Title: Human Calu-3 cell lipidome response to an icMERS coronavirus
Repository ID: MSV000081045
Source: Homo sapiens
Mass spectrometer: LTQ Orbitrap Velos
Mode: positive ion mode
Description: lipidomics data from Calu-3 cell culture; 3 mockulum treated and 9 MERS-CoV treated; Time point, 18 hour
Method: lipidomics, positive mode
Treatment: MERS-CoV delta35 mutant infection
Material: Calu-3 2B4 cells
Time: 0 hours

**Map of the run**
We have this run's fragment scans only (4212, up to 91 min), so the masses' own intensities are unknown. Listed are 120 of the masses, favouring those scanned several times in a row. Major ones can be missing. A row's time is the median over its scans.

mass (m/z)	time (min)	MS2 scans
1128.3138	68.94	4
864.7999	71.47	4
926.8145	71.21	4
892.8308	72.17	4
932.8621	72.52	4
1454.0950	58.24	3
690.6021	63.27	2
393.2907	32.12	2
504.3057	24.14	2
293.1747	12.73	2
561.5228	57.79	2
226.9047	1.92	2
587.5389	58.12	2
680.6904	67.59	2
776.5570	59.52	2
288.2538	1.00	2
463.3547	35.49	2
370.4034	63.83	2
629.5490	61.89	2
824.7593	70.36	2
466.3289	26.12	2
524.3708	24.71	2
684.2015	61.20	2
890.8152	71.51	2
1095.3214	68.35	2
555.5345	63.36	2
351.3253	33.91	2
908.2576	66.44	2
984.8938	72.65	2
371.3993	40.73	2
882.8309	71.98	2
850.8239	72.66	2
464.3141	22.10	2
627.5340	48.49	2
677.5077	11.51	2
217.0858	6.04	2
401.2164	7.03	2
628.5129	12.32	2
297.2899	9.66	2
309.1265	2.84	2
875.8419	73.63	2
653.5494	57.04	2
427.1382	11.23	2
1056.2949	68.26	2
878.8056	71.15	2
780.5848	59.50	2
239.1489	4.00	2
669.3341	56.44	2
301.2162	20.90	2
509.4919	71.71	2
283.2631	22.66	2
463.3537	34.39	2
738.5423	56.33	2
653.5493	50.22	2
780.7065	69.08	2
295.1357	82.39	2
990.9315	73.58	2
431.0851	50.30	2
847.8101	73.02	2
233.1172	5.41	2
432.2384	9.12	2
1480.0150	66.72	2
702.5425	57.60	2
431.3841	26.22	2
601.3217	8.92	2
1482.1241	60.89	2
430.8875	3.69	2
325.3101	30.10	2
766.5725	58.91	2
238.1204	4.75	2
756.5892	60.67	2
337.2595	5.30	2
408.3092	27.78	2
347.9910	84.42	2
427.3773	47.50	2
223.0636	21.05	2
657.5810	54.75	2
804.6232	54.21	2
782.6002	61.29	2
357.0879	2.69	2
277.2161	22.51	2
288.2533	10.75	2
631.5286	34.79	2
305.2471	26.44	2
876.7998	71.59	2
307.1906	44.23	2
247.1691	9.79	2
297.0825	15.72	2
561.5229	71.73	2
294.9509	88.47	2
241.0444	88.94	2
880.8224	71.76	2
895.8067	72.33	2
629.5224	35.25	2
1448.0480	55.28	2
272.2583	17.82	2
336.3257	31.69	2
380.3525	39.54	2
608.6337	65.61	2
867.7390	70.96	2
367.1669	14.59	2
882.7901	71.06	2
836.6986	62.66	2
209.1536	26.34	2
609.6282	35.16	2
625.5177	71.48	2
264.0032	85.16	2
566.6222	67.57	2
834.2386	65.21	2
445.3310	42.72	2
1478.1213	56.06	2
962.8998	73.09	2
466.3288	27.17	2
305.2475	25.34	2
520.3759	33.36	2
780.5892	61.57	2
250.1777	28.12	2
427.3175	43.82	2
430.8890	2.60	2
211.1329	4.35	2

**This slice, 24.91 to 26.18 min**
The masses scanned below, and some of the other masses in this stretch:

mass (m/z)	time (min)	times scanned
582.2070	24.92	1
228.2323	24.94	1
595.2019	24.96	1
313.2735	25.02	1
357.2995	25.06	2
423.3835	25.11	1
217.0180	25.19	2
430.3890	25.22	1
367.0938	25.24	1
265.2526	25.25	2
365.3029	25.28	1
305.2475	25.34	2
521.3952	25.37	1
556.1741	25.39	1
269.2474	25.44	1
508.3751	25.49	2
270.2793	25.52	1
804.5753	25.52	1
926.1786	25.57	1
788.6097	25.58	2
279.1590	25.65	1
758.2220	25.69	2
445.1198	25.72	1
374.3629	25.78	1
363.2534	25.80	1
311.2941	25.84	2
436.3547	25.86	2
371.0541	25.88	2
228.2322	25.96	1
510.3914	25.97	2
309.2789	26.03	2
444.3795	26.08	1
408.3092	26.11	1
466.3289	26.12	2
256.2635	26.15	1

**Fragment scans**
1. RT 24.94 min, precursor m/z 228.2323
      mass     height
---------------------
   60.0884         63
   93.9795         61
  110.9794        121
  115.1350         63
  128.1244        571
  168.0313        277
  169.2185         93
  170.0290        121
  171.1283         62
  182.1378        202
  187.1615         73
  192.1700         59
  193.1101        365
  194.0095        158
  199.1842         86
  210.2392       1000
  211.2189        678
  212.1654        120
Best ion formula, uncertain: C14H30NO+. This scan alone may not settle the call.

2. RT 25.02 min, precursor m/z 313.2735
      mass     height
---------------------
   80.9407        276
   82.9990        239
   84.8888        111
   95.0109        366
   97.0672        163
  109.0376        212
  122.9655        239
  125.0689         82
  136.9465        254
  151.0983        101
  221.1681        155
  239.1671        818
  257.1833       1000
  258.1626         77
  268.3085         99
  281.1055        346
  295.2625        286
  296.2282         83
Best ion formula, uncertain: C19H37O3+.

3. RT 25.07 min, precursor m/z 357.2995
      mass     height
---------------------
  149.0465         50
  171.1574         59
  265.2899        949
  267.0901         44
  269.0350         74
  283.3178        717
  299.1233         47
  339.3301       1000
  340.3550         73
Best ion formula, uncertain: C21H41O4+. Much of the strong signal is not assigned to this ion.

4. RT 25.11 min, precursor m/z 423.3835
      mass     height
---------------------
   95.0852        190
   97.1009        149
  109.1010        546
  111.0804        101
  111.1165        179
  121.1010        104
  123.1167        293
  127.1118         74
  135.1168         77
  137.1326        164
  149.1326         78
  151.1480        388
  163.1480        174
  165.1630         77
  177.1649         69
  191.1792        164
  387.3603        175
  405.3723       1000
The ion is C27H51O3+.
Peak formulas, by exact mass: 95.0852 = C7H11+ | 97.1009 = C7H13+ | 109.1010 = C8H13+ | 111.0804 = C7H11O+ | 111.1165 = C8H15+ | 121.1010 = C9H13+ | 123.1167 = C9H15+ | 127.1118 = C8H15O+ | 135.1168 = C10H15+ | 137.1326 = C10H17+ | 149.1326 = C11H17+ | 151.1480 = C11H19+ | 163.1480 = C12H19+ | 165.1630 = C12H21+ | 191.1792 = C14H23+ | 387.3603 = C27H47O+ | 405.3723 = C27H49O2+

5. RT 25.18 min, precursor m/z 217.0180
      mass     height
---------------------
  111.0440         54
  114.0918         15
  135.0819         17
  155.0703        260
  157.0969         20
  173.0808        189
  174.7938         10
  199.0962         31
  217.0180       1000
Fragments with one fitting formula: 111.0440 C6H7O2+.

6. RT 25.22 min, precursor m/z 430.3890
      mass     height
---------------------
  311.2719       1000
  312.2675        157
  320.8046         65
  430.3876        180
Best ion formula, uncertain: C25H52NO4+. This scan alone may not settle the call. Much of the strong signal is not assigned to this ion.

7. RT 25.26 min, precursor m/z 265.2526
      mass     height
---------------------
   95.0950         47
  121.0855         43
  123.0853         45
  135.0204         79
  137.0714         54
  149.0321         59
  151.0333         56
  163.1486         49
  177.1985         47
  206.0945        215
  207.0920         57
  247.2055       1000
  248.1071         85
The ion is C18H33O+. This scan alone may not settle the call. Much of the strong signal is not assigned to this ion.

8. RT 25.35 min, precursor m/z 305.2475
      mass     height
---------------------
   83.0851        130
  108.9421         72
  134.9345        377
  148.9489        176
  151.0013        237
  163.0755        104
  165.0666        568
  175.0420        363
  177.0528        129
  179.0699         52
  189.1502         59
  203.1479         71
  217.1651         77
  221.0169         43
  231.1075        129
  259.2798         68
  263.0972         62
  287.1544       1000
The ion is C20H33O2+. This scan alone may not settle the call. Much of the strong signal is not assigned to this ion.

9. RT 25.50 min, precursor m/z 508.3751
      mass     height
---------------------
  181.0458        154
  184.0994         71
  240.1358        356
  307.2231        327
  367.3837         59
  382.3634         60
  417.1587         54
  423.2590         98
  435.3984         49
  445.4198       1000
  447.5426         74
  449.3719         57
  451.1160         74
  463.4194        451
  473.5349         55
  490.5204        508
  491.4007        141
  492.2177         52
Best ion formula, uncertain: C26H55NO6P+.

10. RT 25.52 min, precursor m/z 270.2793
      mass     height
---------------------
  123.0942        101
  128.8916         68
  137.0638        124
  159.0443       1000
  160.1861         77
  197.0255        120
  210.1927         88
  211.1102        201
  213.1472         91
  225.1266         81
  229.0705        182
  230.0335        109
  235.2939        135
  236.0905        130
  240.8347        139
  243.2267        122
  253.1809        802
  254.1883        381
Best ion formula, uncertain: C17H36NO+. This scan alone may not settle the call. Much of the strong signal is not assigned to this ion.

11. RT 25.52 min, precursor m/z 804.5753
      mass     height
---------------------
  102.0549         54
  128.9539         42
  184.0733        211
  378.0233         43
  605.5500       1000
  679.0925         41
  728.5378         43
Ion C43H83NO10P+, likely [M+H]+ of C43H82NO10P; structure open. Class: Glycerophospholipids.
Peak formulas, by exact mass: 102.0549 = C4H8NO2+ | 184.0733 = C5H15NO4P+ | 605.5500 = C39H73O4+

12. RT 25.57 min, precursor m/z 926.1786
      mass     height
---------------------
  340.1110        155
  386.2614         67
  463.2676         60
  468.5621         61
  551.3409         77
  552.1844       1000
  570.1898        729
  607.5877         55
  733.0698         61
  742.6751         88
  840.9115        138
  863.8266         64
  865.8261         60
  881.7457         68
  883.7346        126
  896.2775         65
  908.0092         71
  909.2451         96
Best ion formula, uncertain: C28H47N7O20P3S+.

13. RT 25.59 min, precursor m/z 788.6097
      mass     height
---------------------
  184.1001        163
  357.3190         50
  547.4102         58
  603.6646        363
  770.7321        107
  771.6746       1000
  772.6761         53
Best ion formula, uncertain: C40H86NO13+. This scan alone may not settle the call. Much of the strong signal is not assigned to this ion.

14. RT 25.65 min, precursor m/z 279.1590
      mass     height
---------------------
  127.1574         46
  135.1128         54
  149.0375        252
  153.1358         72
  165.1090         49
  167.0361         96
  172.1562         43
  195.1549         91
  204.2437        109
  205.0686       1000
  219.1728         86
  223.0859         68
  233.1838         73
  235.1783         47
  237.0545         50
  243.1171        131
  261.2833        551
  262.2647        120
The ion is C16H23O4+. This scan alone may not settle the call. Much of the strong signal is not assigned to this ion.

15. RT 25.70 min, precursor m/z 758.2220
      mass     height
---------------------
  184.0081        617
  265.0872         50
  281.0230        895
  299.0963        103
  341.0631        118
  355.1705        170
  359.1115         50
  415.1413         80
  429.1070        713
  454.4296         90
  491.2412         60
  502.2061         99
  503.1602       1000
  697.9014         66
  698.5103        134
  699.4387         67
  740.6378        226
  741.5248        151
Likely siloxane background ion. This scan alone may not settle the call.

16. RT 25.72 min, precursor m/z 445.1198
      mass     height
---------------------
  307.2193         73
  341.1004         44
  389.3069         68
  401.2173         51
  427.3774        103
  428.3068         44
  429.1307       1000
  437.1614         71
Likely siloxane background ion. This scan alone may not settle the call.

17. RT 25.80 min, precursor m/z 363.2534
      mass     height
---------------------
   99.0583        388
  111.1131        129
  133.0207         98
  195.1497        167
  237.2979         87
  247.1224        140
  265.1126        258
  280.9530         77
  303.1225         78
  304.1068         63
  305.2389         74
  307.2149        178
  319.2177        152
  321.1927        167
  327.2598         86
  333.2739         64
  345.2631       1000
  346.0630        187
Best ion formula, uncertain: C22H35O4+. This scan alone may not settle the call. Much of the strong signal is not assigned to this ion.

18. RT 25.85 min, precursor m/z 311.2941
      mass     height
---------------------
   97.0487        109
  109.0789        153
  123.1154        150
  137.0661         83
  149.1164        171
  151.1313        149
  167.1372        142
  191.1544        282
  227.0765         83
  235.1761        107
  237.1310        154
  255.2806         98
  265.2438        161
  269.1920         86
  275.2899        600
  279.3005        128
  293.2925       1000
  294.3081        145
The ion is C20H39O2+. This scan alone may not settle the call. Much of the strong signal is not assigned to this ion.

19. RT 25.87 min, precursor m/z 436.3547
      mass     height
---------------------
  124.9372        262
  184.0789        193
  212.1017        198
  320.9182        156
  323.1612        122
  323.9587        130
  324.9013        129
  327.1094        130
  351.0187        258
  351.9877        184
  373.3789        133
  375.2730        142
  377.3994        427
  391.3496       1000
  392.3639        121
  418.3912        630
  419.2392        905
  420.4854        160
The ion is C23H51NO4P+. This scan alone may not settle the call.

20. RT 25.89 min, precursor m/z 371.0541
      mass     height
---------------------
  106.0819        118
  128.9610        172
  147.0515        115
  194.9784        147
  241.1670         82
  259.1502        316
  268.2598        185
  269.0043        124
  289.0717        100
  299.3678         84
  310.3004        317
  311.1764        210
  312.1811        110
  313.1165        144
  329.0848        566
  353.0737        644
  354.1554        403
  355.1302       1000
Likely metal adduct ion. This scan alone may not settle the call.

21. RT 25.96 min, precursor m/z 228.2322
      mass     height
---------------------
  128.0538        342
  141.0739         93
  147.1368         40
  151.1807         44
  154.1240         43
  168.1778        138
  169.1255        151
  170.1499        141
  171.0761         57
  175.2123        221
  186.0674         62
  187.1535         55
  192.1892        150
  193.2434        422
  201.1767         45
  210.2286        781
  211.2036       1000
Best ion formula, uncertain: C14H30NO+. This scan alone may not settle the call.

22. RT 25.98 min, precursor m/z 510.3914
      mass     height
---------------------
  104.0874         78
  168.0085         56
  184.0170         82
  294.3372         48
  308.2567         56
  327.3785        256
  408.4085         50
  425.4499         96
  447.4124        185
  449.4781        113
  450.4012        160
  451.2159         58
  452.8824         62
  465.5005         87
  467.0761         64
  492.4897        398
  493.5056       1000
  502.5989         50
Best ion formula, uncertain: C26H57NO6P+.

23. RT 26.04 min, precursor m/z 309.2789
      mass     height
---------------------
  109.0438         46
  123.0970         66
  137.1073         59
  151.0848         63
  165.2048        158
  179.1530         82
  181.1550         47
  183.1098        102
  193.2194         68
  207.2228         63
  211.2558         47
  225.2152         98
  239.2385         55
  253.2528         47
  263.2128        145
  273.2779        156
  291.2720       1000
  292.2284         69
Best ion formula, uncertain: C20H37O2+.

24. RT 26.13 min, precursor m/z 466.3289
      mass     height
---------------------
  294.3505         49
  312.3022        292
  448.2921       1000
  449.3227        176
The ion is C23H49NO6P+. This scan alone may not settle the call.

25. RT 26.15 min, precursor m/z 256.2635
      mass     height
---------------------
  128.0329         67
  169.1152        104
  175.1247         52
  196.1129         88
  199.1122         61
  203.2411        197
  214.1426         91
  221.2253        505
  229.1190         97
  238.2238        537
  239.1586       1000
Best ion formula, uncertain: C16H34NO+. This scan alone may not settle the call.

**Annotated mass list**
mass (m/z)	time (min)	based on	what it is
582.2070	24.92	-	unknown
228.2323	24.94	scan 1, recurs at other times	tentatively C14H30NO+ (perhaps background, or a peak's tail)
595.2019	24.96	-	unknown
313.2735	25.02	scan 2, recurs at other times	tentatively C19H37O3+ (perhaps background, or a peak's tail)
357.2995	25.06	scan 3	tentatively C21H41O4+ (the spectrum may be mixed)
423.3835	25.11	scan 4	C27H51O3+
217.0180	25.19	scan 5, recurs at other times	unknown (perhaps background, or a peak's tail)
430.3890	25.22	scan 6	tentatively C25H52NO4+ (the spectrum may be mixed)
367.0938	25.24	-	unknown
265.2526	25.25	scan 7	probably C18H33O+ (the spectrum may be mixed)
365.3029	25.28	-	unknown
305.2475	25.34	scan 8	probably C20H33O2+ (the spectrum may be mixed)
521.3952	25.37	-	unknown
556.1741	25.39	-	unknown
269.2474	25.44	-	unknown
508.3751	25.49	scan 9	tentatively C26H55NO6P+
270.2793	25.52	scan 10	tentatively C17H36NO+ (the spectrum may be mixed)
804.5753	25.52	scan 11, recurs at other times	probably C43H82NO10P [M+H]+ (perhaps background, or a peak's tail)
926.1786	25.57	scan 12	tentatively C28H47N7O20P3S+
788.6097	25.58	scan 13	tentatively C40H86NO13+ (the spectrum may be mixed)
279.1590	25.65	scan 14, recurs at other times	probably C16H23O4+ (the spectrum may be mixed) (perhaps background, or a peak's tail)
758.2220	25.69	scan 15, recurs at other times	probably a siloxane background ion (perhaps background, or a peak's tail)
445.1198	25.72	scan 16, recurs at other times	probably a siloxane background ion (perhaps background, or a peak's tail)
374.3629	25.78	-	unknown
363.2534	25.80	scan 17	tentatively C22H35O4+ (the spectrum may be mixed)
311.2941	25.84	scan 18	probably C20H39O2+ (the spectrum may be mixed)
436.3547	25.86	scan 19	probably C23H51NO4P+
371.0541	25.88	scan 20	probably a metal adduct ion
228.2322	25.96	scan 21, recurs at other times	tentatively C14H30NO+ (perhaps background, or a peak's tail)
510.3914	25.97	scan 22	tentatively C26H57NO6P+
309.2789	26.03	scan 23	tentatively C20H37O2+
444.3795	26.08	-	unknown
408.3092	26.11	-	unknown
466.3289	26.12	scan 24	probably C23H49NO6P+
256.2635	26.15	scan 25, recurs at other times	tentatively C16H34NO+ (perhaps background, or a peak's tail)